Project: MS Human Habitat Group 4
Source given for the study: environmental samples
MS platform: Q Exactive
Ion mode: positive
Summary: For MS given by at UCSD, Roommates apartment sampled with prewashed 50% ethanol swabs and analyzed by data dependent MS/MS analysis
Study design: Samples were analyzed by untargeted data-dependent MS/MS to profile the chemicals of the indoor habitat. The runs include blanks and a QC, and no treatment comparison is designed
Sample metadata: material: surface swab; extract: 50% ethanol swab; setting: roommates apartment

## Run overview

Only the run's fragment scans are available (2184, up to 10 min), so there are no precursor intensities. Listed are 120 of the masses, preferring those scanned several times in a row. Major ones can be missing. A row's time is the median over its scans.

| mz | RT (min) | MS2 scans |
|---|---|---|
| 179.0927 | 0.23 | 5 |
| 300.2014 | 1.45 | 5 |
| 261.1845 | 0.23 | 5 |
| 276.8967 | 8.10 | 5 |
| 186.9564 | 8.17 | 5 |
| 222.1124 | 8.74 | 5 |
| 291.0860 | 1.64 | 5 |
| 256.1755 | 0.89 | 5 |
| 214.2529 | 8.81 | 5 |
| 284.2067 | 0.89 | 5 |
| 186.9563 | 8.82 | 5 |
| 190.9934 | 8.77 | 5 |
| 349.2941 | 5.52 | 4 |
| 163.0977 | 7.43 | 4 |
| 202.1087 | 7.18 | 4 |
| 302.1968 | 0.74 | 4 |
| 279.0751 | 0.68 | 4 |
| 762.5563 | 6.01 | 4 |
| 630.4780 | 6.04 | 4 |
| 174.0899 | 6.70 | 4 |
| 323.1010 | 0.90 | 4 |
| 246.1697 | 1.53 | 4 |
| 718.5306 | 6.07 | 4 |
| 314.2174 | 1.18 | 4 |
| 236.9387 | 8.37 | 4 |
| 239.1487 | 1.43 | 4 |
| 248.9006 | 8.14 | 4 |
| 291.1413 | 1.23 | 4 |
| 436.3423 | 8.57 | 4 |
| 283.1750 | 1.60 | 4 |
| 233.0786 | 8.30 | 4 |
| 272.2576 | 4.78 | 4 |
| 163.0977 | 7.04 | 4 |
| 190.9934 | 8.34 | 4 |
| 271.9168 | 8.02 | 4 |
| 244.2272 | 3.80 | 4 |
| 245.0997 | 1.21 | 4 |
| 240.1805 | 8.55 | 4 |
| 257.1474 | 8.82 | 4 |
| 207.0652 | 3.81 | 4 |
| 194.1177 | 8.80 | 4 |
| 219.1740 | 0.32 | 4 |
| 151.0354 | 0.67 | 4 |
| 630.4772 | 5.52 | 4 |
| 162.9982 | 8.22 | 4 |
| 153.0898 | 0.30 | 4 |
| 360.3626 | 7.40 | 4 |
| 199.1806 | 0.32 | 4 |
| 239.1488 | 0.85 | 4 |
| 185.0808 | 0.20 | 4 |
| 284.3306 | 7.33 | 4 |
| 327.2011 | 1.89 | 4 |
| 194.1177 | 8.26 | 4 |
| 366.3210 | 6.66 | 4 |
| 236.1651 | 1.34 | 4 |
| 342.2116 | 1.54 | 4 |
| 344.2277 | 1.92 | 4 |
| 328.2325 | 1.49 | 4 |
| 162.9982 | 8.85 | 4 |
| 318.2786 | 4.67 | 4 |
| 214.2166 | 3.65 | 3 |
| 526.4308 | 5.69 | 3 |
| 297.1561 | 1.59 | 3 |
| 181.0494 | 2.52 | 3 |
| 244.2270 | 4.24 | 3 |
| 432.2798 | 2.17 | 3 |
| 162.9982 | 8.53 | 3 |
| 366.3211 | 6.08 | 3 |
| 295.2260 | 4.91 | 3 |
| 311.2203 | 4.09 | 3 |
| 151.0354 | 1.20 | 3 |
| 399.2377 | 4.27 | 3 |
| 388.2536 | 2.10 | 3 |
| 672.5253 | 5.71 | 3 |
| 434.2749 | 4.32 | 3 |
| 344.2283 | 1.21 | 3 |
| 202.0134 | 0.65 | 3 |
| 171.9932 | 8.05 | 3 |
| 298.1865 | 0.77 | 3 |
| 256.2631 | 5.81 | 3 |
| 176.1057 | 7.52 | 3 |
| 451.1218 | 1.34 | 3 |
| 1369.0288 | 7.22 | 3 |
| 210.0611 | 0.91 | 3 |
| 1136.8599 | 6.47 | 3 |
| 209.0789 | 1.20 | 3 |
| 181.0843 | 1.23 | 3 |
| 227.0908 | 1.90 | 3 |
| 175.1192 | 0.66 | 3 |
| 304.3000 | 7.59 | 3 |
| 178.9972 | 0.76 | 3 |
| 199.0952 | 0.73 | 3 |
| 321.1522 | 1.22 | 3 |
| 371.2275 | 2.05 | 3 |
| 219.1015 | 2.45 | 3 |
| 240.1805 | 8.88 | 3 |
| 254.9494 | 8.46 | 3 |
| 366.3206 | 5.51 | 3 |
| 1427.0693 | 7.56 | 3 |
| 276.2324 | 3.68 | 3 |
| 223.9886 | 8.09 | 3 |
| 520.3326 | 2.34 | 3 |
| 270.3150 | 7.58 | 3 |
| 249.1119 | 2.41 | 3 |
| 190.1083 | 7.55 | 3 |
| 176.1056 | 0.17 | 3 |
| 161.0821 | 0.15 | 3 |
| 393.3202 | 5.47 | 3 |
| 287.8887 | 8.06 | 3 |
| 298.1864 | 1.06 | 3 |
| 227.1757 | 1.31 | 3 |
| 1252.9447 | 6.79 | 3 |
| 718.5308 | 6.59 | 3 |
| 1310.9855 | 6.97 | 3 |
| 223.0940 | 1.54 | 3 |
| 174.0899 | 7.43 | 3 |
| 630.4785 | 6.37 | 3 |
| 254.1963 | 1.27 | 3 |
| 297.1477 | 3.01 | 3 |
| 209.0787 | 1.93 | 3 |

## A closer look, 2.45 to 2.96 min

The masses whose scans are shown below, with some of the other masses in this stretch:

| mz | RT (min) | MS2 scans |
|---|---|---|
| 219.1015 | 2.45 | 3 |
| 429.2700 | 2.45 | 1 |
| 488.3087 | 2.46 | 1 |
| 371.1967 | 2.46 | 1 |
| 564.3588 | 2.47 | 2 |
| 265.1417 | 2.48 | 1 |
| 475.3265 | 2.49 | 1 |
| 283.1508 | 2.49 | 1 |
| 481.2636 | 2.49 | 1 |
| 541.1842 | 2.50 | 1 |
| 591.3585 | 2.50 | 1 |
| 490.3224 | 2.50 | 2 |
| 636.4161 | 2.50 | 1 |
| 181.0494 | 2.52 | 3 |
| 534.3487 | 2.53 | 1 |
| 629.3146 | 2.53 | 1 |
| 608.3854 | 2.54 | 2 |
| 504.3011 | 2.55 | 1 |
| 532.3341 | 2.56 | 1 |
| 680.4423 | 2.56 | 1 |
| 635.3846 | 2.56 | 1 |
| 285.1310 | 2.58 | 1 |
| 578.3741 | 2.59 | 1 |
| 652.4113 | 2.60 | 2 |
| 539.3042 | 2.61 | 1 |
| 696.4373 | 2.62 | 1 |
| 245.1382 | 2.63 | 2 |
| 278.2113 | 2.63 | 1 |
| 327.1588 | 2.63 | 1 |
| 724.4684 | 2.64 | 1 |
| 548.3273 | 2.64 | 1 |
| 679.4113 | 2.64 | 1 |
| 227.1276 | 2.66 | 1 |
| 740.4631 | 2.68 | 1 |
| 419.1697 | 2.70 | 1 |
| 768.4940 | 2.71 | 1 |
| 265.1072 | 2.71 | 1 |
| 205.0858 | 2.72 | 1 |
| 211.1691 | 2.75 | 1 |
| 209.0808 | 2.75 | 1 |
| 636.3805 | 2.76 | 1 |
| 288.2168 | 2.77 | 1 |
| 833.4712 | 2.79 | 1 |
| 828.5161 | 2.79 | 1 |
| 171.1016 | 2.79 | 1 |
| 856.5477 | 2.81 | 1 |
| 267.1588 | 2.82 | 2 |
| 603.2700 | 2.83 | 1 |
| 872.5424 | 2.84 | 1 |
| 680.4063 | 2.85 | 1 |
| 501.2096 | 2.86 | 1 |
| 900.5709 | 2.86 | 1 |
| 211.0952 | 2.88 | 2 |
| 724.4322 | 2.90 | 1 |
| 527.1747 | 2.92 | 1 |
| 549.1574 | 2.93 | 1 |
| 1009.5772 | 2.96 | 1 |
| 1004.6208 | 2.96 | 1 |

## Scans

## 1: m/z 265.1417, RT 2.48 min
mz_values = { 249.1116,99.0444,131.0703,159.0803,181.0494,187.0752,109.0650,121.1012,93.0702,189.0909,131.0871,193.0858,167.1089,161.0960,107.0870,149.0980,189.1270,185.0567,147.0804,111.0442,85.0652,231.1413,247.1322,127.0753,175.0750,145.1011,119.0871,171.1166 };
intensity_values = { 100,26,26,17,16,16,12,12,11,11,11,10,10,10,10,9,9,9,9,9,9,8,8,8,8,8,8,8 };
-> Formula candidates: C15H21O4+ 0.76. If C15H21O4+: assigned product ions: 249.1116 C14H17O4+, 247.1322 C15H19O3+, 193.0858 C11H13O3+, 189.1270 C13H17O+, 189.0909 C12H13O2+, 187.0752 C12H11O2+, 181.0494 C9H9O4+, 175.0750 C11H11O2+, 171.1166 C13H15+, 161.0960 C11H13O+, 159.0803 C11H11O+, 147.0804 C10H11O+, 145.1011 C11H13+, 131.0703 C6H11O3+, 127.0753 C7H11O2+, 121.1012 C9H13+, 111.0442 C6H7O2+, 109.0650 C7H9O+, 99.0444 C5H7O2+, 93.0702 C7H9+, 85.0652 C5H9O+. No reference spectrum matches.

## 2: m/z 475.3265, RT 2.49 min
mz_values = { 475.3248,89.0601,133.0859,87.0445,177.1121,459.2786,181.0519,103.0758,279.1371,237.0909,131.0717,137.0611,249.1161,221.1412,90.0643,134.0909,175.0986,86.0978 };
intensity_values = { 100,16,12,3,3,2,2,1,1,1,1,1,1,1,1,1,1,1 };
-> [M+Na]+ of C24H44N4O4; best candidate, uncertain: O=C1CCCCC(=O)NCCCCCCNC(=O)CCCCC(=O)NCCCCCCN1. Confidence 0.60. Class: Lactams. Another ion of the same compound would help confirm this.
Annotated peaks:
- m/z 87.0445 C4H7O2+
- m/z 103.0758 C5H11O2+
- m/z 181.0519 C12H7NO+•
- m/z 237.0909 C16H13O2+
- m/z 475.3248 C24H44N4NaO4+ (precursor)

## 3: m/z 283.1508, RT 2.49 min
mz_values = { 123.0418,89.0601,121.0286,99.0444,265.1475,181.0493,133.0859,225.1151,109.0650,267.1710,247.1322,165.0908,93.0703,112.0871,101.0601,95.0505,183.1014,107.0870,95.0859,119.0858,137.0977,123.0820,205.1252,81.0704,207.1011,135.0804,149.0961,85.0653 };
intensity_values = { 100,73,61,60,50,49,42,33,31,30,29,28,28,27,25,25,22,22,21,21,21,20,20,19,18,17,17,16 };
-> Small ions: 119.0858 C9H11+, 101.0601 C5H9O2+, 99.0444 C5H7O2+, 95.0859 C7H11+, 93.0703 C7H9+, 89.0601 C4H9O2+, 85.0653 C5H9O+, 81.0704 C6H9+. Possible markers: 89.0601 (polyethylene glycol unit). No formula scored well. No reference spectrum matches.

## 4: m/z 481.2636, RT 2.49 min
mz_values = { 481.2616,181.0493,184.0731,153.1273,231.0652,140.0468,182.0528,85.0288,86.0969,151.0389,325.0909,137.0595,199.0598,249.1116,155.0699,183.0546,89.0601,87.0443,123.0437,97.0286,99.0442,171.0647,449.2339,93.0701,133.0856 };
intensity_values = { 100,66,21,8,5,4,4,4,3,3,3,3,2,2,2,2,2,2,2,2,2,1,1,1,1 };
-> Small ions: 86.0969 C5H12N+, 85.0288 C4H5O2+. No formula scored well. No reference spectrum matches.

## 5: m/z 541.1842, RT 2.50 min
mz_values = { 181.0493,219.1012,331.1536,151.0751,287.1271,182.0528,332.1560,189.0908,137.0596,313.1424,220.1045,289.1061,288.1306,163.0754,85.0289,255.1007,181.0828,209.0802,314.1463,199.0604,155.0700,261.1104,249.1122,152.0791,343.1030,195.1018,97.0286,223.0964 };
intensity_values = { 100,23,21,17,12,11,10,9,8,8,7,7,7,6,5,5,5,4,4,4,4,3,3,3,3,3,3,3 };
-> Formula candidates: C20H33N2O15+ 0.15. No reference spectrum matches.

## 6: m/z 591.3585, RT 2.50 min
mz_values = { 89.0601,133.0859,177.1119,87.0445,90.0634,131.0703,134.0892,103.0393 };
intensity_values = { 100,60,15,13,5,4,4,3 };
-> [M+H]+ of HO-PEG13-OH (C26H54O14); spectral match. OCCOCCOCCOCCOCCOCCOCCOCCOCCOCCOCCOCCOCCO.
Annotated peaks:
- m/z 87.0445 C4H7O2+
- m/z 89.0601 C4H9O2+ (piece *CCOCCO)
- m/z 131.0703 C6H11O3+
- m/z 177.1119 C8H17O4+ (piece *CCOCCOCCOCCO)

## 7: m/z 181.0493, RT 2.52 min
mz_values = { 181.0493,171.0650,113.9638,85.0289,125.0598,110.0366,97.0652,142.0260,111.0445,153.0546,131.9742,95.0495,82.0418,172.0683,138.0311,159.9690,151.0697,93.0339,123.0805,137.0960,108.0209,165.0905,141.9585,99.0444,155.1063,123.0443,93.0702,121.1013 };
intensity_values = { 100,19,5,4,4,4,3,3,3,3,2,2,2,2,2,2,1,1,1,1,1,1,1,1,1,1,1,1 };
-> [M+H-H2O]+ of C9H10O5; best candidate, uncertain: Syringic acid, COc1cc(C(=O)O)cc(OC)c1O. Confidence 0.56.
Chance of each structure for C9H10O5 [M+H-H2O]+:
- Syringic acid, COc1cc(C(=O)O)cc(OC)c1O: 56%
- 3-Hydroxy-4,5-dimethoxybenzoic acid, COc1cc(C(=O)O)cc(O)c1OC: 4%
- something else: 40%
Annotated peaks:
- m/z 85.0289 C4H5O2+ (loss of C5H4O2)
- m/z 93.0339 C6H5O+ (loss of C3H4O3)
- m/z 93.0702 C7H9+ (loss of C2O4)
- m/z 95.0495 C6H7O+ (loss of C3H2O3)
- m/z 97.0652 C6H9O+ (loss of C3O3)
- m/z 99.0444 C5H7O2+ (loss of C4H2O2)
- m/z 110.0366 C6H6O2+•
- m/z 111.0445 C6H7O2+ (loss of C3H2O2)
- m/z 123.0443 C7H7O2+ (loss of C2H2O2)
- m/z 125.0598 C7H9O2+ (loss of C2O2)
- m/z 138.0311 C7H6O3+•
- m/z 142.0260 C6H6O4+•
- m/z 153.0546 C8H9O3+ (loss of CO)
- m/z 181.0493 C9H9O4+ (precursor)

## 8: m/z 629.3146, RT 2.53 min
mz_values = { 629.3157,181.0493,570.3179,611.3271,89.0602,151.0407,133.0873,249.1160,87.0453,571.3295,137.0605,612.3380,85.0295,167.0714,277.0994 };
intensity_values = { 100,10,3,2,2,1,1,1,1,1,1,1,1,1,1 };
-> Comes out with scan 6, and the two masses fit one molecule, C26H54O14, as [M+H]+ there and [M+K]+ here. [M+K]+ of C26H54O14, probably HO-PEG13-OH, OCCOCCOCCOCCOCCOCCOCCOCCOCCOCCOCCOCCOCCO. Another ion of the same compound would help confirm this. Confidence 0.85.
Annotated peaks:
- m/z 89.0602 C4H9O2+ (piece *CCOCCO)
- m/z 137.0605 C8H9O2+
- m/z 181.0493 C9H9O4+
- m/z 277.0994 C17H18KO+
- m/z 571.3295 C26H51O13+
- m/z 629.3157 C26H54KO14+ (precursor)

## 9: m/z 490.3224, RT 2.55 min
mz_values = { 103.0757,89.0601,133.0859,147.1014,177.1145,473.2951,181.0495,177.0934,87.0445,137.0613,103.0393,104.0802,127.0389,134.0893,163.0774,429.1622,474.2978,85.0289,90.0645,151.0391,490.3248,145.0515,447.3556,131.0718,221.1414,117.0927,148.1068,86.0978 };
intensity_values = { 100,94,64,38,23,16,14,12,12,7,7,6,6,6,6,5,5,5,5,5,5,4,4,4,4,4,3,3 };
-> Ion formula C21H48NO11+; adduct and structure open. Confidence 1.00. Class: Organooxygen compounds.
Annotated peaks:
- m/z 85.0289 C4H5O2+
- m/z 87.0445 C4H7O2+
- m/z 89.0601 C4H9O2+
- m/z 103.0393 C4H7O3+
- m/z 103.0757 C5H11O2+
- m/z 127.0389 C6H7O3+
- m/z 147.1014 C7H15O3+
- m/z 151.0391 C8H7O3+
- m/z 177.1145 C11H15NO+•
- m/z 181.0495 C9H9O4+
- m/z 473.2951 C21H45O11+ (loss of NH3)
- m/z 490.3248 C21H48NO11+ (precursor)

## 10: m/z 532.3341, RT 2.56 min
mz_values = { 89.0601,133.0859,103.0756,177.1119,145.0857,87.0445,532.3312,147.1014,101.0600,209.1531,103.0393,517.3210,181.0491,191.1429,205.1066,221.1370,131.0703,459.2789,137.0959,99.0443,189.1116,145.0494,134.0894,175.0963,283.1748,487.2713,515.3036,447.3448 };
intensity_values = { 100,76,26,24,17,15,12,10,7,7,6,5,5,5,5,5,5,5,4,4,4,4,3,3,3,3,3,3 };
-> Likely formula C23H46O12 ([M+NH4]+, ion C23H50NO12+). Confidence 0.81.
Annotated peaks:
- m/z 87.0445 C4H7O2+
- m/z 89.0601 C4H9O2+
- m/z 99.0443 C5H7O2+
- m/z 101.0600 C5H9O2+
- m/z 103.0393 C4H7O3+
- m/z 103.0756 C5H11O2+
- m/z 131.0703 C6H11O3+
- m/z 137.0959 C9H13O+
- m/z 145.0857 C7H13O3+
- m/z 147.1014 C7H15O3+
- m/z 177.1119 C8H17O4+
- m/z 181.0491 C9H9O4+
- m/z 189.1116 C9H17O4+
- m/z 191.1429 C13H19O+
- m/z 205.1066 C9H17O5+
- m/z 209.1531 C13H21O2+
- m/z 221.1370 C10H21O5+
- m/z 459.2789 C20H43O11+ (loss of C3H7NO)
- m/z 532.3312 C23H50NO12+ (precursor)

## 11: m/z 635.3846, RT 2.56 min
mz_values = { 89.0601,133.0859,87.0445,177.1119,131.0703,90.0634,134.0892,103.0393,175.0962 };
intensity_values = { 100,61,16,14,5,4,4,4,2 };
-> [M+H]+ of C28H58O15, probably HO-PEG14-OH, OCCOCCOCCOCCOCCOCCOCCOCCOCCOCCOCCOCCOCCOCCO. Confidence 0.83. Class: Organooxygen compounds.
Chance of each structure for C28H58O15 [M+H]+:
- HO-PEG14-OH, OCCOCCOCCOCCOCCOCCOCCOCCOCCOCCOCCOCCOCCOCCO: 83%
- something else: 17%
Annotated peaks:
- m/z 87.0445 C4H7O2+
- m/z 89.0601 C4H9O2+ (piece *CCOCCO)
- m/z 103.0393 C4H7O3+
- m/z 131.0703 C6H11O3+
- m/z 177.1119 C8H17O4+ (piece *CCOCCOCCOCCO)

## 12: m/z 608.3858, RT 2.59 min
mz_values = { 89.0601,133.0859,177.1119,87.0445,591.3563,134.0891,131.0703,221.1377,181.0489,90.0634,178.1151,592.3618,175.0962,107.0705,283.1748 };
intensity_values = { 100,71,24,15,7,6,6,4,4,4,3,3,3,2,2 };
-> Appears at about the same time as scan 6, and the two masses fit one molecule, C26H54O14, as [M+H]+ there and [M+NH4]+ here. C26H54O14, [M+NH4]+: HO-PEG13-OH or an isomer (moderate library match). OCCOCCOCCOCCOCCOCCOCCOCCOCCOCCOCCOCCOCCO.
Annotated peaks:
- m/z 87.0445 C4H7O2+
- m/z 89.0601 C4H9O2+
- m/z 177.1119 C8H17O4+
- m/z 221.1377 C10H21O5+

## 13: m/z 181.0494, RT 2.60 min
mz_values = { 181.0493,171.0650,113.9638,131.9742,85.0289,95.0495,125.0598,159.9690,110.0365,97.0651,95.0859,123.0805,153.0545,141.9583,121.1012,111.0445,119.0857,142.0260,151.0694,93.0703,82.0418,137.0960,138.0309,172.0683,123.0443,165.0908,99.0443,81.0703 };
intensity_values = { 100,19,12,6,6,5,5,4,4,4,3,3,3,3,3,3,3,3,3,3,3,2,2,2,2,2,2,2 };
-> Ion formula C9H9O4+; adduct and structure open.

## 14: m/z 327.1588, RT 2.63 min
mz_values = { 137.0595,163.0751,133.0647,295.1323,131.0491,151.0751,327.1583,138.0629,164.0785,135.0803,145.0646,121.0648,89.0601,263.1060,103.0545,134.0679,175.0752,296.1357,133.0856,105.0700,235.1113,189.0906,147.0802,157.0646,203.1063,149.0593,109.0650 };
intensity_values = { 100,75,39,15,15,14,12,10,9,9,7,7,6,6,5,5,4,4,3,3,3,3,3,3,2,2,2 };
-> Ion formula C20H23O4+; adduct and structure open. Confidence 1.00.
Annotated peaks:
- m/z 103.0545 C8H7+
- m/z 121.0648 C8H9O+
- m/z 131.0491 C9H7O+
- m/z 133.0647 C9H9O+
- m/z 135.0803 C9H11O+
- m/z 137.0595 C8H9O2+
- m/z 145.0646 C10H9O+
- m/z 151.0751 C9H11O2+
- m/z 163.0751 C10H11O2+
- m/z 263.1060 C18H15O2+
- m/z 295.1323 C19H19O3+ (loss of CH4O)
- m/z 327.1583 C20H23O4+ (precursor)

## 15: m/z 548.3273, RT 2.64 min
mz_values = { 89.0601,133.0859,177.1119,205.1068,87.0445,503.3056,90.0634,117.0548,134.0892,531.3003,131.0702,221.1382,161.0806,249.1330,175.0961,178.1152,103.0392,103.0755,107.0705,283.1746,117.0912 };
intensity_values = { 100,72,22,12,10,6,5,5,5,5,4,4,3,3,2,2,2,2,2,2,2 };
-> Likely formula C23H46O13 ([M+NH4]+, ion C23H50NO13+). Confidence 0.99. Class: Carboxylic acids and derivatives.
Chance of each structure for C23H46O13 [M+NH4]+:
- O=C(O)CCOCCOCCOCCOCCOCCOCCOCCOCCOCCOCCO: 20%
- COC(=O)COCCOCCOCCOCCOCCOCCOCCOCCOCCOCCO: 12%
- O=COCCOCCOCCOCCOCCOCCOCCOCCOCCOCCOCCO (in silico): 11%
- something else: 57%
Annotated peaks:
- m/z 87.0445 C4H7O2+
- m/z 89.0601 C4H9O2+
- m/z 117.0548 C5H9O3+
- m/z 177.1119 C8H17O4+
- m/z 205.1068 C9H17O5+
- m/z 503.3056 C22H47O12+ (loss of CH3NO)
- m/z 531.3003 C23H47O13+ (loss of NH3)

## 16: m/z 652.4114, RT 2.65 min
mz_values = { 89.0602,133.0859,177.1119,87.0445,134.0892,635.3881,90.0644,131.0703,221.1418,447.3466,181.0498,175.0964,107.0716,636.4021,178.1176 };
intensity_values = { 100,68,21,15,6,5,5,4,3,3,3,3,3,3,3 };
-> Appears at about the same time as scan 11, and together they fit one molecule, C28H58O15, as [M+H]+ there and [M+NH4]+ here. Tentative: HO-PEG14-OH (C28H58O15, [M+NH4]+), OCCOCCOCCOCCOCCOCCOCCOCCOCCOCCOCCOCCOCCOCCO, or a close isomer.
Annotated peaks:
- m/z 87.0445 C4H7O2+
- m/z 89.0602 C4H9O2+
- m/z 131.0703 C6H11O3+
- m/z 175.0964 C8H15O4+
- m/z 177.1119 C8H17O4+
- m/z 635.3881 C28H59O15+ (loss of NH3)

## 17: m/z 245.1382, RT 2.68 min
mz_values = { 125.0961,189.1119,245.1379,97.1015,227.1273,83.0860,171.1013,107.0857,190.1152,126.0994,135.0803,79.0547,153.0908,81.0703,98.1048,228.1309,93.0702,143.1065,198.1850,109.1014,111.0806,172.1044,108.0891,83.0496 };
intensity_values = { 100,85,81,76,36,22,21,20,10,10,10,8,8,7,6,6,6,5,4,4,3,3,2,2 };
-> Ion formula C12H21O5+; adduct and structure open. Confidence 0.99.
Annotated peaks:
- m/z 79.0547 C6H7+
- m/z 81.0703 C6H9+
- m/z 83.0860 C6H11+
- m/z 93.0702 C7H9+
- m/z 97.1015 C7H13+
- m/z 107.0857 C8H11+
- m/z 109.1014 C8H13+
- m/z 125.0961 C8H13O+
- m/z 135.0803 C9H11O+
- m/z 143.1065 C8H15O2+
- m/z 153.0908 C9H13O2+ (loss of C3H8O3)
- m/z 171.1013 C9H15O3+ (loss of C3H6O2)
- m/z 189.1119 C9H17O4+ (loss of C3H4O)
- m/z 227.1273 C12H19O4+ (loss of H2O)
- m/z 245.1379 C12H21O5+ (precursor)

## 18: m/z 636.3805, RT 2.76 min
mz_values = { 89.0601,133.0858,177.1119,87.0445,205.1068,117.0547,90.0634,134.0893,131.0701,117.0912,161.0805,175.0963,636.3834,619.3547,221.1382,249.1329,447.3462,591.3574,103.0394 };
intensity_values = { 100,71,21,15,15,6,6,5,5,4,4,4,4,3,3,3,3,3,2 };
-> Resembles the [M+NH4]+ spectrum of HO-PEG13-OH (OCCOCCOCCOCCOCCOCCOCCOCCOCCOCCOCCOCCOCCO, m/z 608.3852); the precursor differs by +CO. So [M+NH4]+ of C27H54O15. The formula is firmer than the structure.
Annotated peaks:
- m/z 87.0445 C4H7O2+
- m/z 89.0601 C4H9O2+
- m/z 117.0547 C5H9O3+
- m/z 117.0912 C6H13O2+
- m/z 161.0805 C7H13O4+
- m/z 177.1119 C8H17O4+
- m/z 205.1068 C9H17O5+
- m/z 221.1382 C10H21O5+
- m/z 249.1329 C11H21O6+
- m/z 636.3834 C27H58NO15+ (precursor)

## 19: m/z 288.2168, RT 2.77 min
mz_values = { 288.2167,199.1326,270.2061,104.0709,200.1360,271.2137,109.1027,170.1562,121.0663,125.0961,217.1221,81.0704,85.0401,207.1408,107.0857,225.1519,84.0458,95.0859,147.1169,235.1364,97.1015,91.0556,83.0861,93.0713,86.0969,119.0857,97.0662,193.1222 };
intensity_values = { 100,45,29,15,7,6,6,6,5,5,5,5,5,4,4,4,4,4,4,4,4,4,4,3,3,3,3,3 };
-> Ion formula C15H30NO4+; adduct and structure open. Confidence 0.96.
Annotated peaks:
- m/z 81.0704 C6H9+
- m/z 83.0861 C6H11+
- m/z 86.0969 C5H12N+
- m/z 95.0859 C7H11+
- m/z 97.1015 C7H13+
- m/z 104.0709 C4H10NO2+
- m/z 107.0857 C8H11+
- m/z 119.0857 C9H11+
- m/z 125.0961 C8H13O+
- m/z 147.1169 C11H15+
- m/z 193.1222 C12H17O2+
- m/z 199.1326 C11H19O3+ (loss of C4H11NO)
- m/z 270.2061 C15H28NO3+ (loss of H2O)
- m/z 288.2167 C15H30NO4+ (precursor)

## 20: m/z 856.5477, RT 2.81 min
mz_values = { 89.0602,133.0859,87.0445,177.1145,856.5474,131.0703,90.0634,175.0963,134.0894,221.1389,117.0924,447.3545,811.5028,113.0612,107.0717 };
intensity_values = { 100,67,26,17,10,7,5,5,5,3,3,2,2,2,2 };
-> Ion formula probably C38H82NO19+. Confidence 0.66. Class: Organooxygen compounds.
Chance of each structure for C38H78O19 [M+NH4]+:
- CCC(CO)(COCCOCCOCCOCCOCCOCCOCCOCCO)COCCOCCOCCOCCOCCOCCOCCOCCO (in silico): 8%
- OCCOCCOCCOCCOCCOCCOCCOCCOCCCCOCCOCCOCCOCCOCCOCCOCCOCCOCCO: 4%
- something else: 88%
Annotated peaks:
- m/z 87.0445 C4H7O2+
- m/z 89.0602 C4H9O2+
- m/z 131.0703 C6H11O3+
- m/z 175.0963 C8H15O4+
- m/z 177.1145 C11H15NO+•
- m/z 856.5474 C38H82NO19+ (precursor)

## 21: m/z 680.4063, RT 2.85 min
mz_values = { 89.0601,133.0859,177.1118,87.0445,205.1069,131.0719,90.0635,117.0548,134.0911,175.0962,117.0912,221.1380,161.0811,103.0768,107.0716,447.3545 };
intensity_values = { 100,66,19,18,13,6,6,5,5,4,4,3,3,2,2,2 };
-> Likely formula C29H58O16 ([M+NH4]+, ion C29H62NO16+). Confidence 0.84. Class: Carboxylic acids and derivatives.
Chance of each structure for C29H58O16 [M+NH4]+:
- O=C(O)CCOCCOCCOCCOCCOCCOCCOCCOCCOCCOCCOCCOCCOCCO: 21%
- COC(=O)COCCOCCOCCOCCOCCOCCOCCOCCOCCOCCOCCOCCOCCO: 11%
- O=COCCOCCOCCOCCOCCOCCOCCOCCOCCOCCOCCOCCOCCOCCO (in silico): 4%
- something else: 64%
Annotated peaks:
- m/z 87.0445 C4H7O2+
- m/z 89.0601 C4H9O2+
- m/z 117.0548 C5H9O3+
- m/z 175.0962 C8H15O4+
- m/z 177.1118 C8H17O4+
- m/z 205.1069 C9H17O5+

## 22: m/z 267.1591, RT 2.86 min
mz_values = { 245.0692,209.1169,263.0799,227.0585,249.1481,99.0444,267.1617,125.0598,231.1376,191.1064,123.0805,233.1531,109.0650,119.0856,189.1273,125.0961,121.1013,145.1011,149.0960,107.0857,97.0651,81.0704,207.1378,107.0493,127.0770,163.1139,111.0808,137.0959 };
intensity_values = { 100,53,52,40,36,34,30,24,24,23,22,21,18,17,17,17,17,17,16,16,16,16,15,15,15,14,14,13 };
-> Ion formula C15H23O4+; adduct and structure open. Confidence 0.99.
Annotated peaks:
- m/z 81.0704 C6H9+
- m/z 97.0651 C6H9O+
- m/z 99.0444 C5H7O2+
- m/z 107.0493 C7H7O+
- m/z 107.0857 C8H11+
- m/z 109.0650 C7H9O+
- m/z 111.0808 C7H11O+
- m/z 119.0856 C9H11+
- m/z 121.1013 C9H13+
- m/z 123.0805 C8H11O+
- m/z 125.0598 C7H9O2+
- m/z 125.0961 C8H13O+
- m/z 137.0959 C9H13O+
- m/z 145.1011 C11H13+
- m/z 149.0960 C10H13O+
- m/z 189.1273 C13H17O+ (loss of C2H6O3)
- m/z 191.1064 C12H15O2+ (loss of C3H8O2)
- m/z 207.1378 C13H19O2+ (loss of C2H4O2)
- m/z 209.1169 C12H17O3+ (loss of C3H6O)
- m/z 231.1376 C15H19O2+ (loss of 2 H2O)
- m/z 249.1481 C15H21O3+ (loss of H2O)
- m/z 267.1617 C15H23O4+ (precursor)

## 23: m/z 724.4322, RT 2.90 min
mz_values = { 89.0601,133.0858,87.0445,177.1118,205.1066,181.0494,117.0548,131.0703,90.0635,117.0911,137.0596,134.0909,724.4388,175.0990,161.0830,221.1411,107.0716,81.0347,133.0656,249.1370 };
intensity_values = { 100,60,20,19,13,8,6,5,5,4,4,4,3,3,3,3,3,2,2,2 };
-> Likely formula C31H62O17 ([M+NH4]+, ion C31H66NO17+). Confidence 0.84.
Annotated peaks:
- m/z 87.0445 C4H7O2+
- m/z 89.0601 C4H9O2+
- m/z 117.0548 C5H9O3+
- m/z 117.0911 C6H13O2+
- m/z 131.0703 C6H11O3+
- m/z 137.0596 C8H9O2+
- m/z 177.1118 C8H17O4+
- m/z 181.0494 C9H9O4+
- m/z 205.1066 C9H17O5+
- m/z 724.4388 C31H66NO17+ (precursor)

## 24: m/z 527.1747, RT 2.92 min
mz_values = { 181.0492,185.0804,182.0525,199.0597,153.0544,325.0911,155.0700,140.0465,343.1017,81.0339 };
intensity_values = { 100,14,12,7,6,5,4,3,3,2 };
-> [M+H]+ of C24H30O13; a weak lead is COc1cc(C(=O)OCC2OC(Oc3cc(OC)c(OC)c(OC)c3)C(O)C(O)C2O)cc(OC)c1O or something close to it. Confidence 0.53. Class: Tannins.
Chance of each structure for C24H30O13 [M+H]+:
- COc1cc(C(=O)OCC2OC(Oc3cc(OC)c(OC)c(OC)c3)C(O)C(O)C2O)cc(OC)c1O: 12%
- COc1cc(OC)c(OC2OC(COC(=O)c3cc(OC)c(O)c(OC)c3)C(O)C(O)C2O)c(OC)c1 (in silico): 4%
- something else: 84%
Annotated peaks:
- m/z 153.0544 C8H9O3+
- m/z 155.0700 C8H11O3+
- m/z 181.0492 C9H9O4+
- m/z 185.0804 C9H13O4+
- m/z 199.0597 C9H11O5+
- m/z 325.0911 C15H17O8+

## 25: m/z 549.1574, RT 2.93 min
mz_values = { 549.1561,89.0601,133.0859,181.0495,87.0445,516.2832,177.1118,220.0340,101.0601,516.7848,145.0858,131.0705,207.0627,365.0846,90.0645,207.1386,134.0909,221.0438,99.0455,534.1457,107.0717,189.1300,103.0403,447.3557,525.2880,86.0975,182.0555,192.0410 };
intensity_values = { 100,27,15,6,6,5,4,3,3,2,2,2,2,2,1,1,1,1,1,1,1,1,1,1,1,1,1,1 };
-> Appears at about the same time as scan 24, and together they fit one molecule, C24H30O13, as [M+H]+ there and [M+Na]+ here. That would make the ion C24H30NaO13+.
Annotated peaks:
- m/z 87.0445 C4H7O2+
- m/z 89.0601 C4H9O2+
- m/z 101.0601 C5H9O2+
- m/z 131.0705 C6H11O3+
- m/z 145.0858 C7H13O3+
- m/z 177.1118 C8H17O4+
- m/z 181.0495 C9H9O4+
- m/z 207.0627 C9H12NaO4+
- m/z 207.1386 C13H19O2+
- m/z 220.0340 C9H9NaO5+•
- m/z 221.0438 C11H9O5+
- m/z 549.1561 C24H30NaO13+ (precursor)

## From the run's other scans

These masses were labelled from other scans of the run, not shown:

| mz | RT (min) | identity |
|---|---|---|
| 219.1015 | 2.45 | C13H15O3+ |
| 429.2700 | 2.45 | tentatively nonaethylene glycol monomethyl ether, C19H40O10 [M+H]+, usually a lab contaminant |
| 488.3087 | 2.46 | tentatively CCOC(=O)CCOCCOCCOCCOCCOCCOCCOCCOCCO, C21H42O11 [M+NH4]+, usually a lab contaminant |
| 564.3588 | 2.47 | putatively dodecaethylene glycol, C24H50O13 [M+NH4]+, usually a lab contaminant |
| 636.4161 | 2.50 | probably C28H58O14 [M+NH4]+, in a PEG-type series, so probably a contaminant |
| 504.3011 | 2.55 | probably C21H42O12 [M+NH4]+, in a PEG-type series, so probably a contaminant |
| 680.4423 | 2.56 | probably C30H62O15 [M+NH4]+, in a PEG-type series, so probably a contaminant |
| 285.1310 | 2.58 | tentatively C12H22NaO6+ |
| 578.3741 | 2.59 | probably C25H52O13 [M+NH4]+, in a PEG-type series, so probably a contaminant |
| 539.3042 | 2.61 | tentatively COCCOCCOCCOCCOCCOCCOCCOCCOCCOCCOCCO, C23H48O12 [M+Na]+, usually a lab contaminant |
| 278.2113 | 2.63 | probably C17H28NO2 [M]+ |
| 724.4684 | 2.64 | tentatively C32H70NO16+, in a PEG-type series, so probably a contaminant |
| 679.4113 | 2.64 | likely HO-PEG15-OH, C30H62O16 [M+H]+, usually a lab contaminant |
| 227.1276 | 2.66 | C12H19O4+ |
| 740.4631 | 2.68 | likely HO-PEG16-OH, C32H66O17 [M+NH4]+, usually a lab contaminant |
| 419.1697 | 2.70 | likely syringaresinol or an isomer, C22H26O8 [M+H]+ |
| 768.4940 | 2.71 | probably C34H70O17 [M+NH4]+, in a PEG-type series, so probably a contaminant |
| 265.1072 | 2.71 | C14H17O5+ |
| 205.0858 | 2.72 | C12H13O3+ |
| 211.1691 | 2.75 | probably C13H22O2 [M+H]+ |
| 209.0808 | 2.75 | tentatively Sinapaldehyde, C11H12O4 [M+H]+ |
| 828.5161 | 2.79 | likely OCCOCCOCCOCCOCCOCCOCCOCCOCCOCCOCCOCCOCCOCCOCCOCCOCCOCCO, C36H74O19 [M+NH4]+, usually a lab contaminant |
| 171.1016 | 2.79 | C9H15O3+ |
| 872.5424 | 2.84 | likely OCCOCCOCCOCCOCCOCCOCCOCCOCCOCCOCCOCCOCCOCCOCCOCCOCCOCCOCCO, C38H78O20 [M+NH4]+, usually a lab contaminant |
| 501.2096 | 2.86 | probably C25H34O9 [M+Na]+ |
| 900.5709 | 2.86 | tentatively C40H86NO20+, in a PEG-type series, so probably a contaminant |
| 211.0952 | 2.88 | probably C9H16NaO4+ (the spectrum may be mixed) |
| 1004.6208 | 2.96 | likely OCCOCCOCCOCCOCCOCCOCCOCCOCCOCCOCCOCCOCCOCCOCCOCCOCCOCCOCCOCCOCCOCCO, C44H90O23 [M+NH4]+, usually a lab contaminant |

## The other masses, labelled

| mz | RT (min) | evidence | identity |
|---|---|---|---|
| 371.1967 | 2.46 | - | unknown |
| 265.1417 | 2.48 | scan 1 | unknown |
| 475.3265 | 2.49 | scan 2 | tentatively O=C1CCCCC(=O)NCCCCCCNC(=O)CCCCC(=O)NCCCCCCN1, C24H44N4O4 [M+Na]+, usually a lab contaminant |
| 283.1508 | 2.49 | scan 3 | unknown |
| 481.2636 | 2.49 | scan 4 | unknown |
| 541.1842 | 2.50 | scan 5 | unknown |
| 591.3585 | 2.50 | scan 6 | putatively HO-PEG13-OH, C26H54O14 [M+H]+, usually a lab contaminant |
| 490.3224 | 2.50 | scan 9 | C21H48NO11+, in a PEG-type series, so probably a contaminant |
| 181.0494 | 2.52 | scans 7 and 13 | tentatively Syringic acid, C9H10O5 [M+H-H2O]+ |
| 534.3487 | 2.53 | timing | probably [M+NH4]+ of the molecule that gives 539.3042 (tentatively COCCOCCOCCOCCOCCOCCOCCOCCOCCOCCOCCO), usually a lab contaminant |
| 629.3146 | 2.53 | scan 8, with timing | probably [M+K]+ of the molecule that gives 591.3585 (putatively HO-PEG13-OH), usually a lab contaminant |
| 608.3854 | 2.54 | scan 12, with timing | probably [M+NH4]+ of the molecule that gives 591.3585 (putatively HO-PEG13-OH), usually a lab contaminant |
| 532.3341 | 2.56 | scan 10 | probably C23H46O12 [M+NH4]+, in a PEG-type series, so probably a contaminant |
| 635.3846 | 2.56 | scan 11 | likely HO-PEG14-OH, C28H58O15 [M+H]+, usually a lab contaminant |
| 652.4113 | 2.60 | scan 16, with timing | probably [M+NH4]+ of the molecule that gives 635.3846 (likely HO-PEG14-OH), usually a lab contaminant |
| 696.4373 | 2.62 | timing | probably [M+NH4]+ of the molecule that gives 679.4113 (likely HO-PEG15-OH), usually a lab contaminant |
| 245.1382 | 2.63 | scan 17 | C12H21O5+ |
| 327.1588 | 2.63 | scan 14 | C20H23O4+ |
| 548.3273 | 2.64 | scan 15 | probably C23H46O13 [M+NH4]+, in a PEG-type series, so probably a contaminant |
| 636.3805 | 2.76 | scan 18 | probably C27H54O15 [M+NH4]+, in a PEG-type series, so probably a contaminant |
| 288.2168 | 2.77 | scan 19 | C15H30NO4+ |
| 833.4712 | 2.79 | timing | probably [M+Na]+ of the molecule that gives 828.5161 (C36H74O19), usually a lab contaminant |
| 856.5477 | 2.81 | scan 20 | tentatively C38H82NO19+, in a PEG-type series, so probably a contaminant |
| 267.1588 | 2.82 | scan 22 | C15H23O4+ |
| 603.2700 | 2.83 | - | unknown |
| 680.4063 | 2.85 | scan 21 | probably C29H58O16 [M+NH4]+, in a PEG-type series, so probably a contaminant |
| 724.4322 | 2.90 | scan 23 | probably C31H62O17 [M+NH4]+, in a PEG-type series, so probably a contaminant |
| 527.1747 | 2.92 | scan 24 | tentatively COc1cc(C(=O)OCC2OC(Oc3cc(OC)c(OC)c(OC)c3)C(O)C(O)C2O)cc(OC)c1O or an isomer, C24H30O13 [M+H]+ |
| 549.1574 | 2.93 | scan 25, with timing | probably [M+Na]+ of the molecule that gives 527.1747 (C24H30O13) |
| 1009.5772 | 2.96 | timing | probably [M+Na]+ of the molecule that gives 1004.6208 (C44H90O23), usually a lab contaminant |

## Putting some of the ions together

- At 2.50 min, 3 masses probably come from one molecule, putatively HO-PEG13-OH (C26H54O14), usually a lab contaminant: 591.3585 [M+H]+, 608.3854 [M+NH4]+ and 629.3146 [M+K]+.
- At 2.56 min, 2 masses probably come from one molecule, likely HO-PEG14-OH (C28H58O15), usually a lab contaminant: 635.3846 [M+H]+ and 652.4113 [M+NH4]+.
- At 2.61 min, 2 masses probably come from one molecule, tentatively COCCOCCOCCOCCOCCOCCOCCOCCOCCOCCOCCO (C23H48O12), usually a lab contaminant: 539.3042 [M+Na]+ and 534.3487 [M+NH4]+.
- At 2.64 min, 2 masses probably come from one molecule, likely HO-PEG15-OH (C30H62O16), usually a lab contaminant: 679.4113 [M+H]+ and 696.4373 [M+NH4]+.
- At 2.79 min, 2 masses probably come from one molecule, likely OCCOCCOCCOCCOCCOCCOCCOCCOCCOCCOCCOCCOCCOCCOCCOCCOCCOCCO (C36H74O19), usually a lab contaminant: 828.5161 [M+NH4]+ and 833.4712 [M+Na]+.
- At 2.92 min, 2 masses probably come from one molecule, tentatively COc1cc(C(=O)OCC2OC(Oc3cc(OC)c(OC)c(OC)c3)C(O)C(O)C2O)cc(OC)c1O or an isomer (C24H30O13): 527.1747 [M+H]+ and 549.1574 [M+Na]+.
- At 2.96 min, 2 masses probably come from one molecule, likely OCCOCCOCCOCCOCCOCCOCCOCCOCCOCCOCCOCCOCCOCCOCCOCCOCCOCCOCCOCCOCCOCCO (C44H90O23), usually a lab contaminant: 1004.6208 [M+NH4]+ and 1009.5772 [M+Na]+.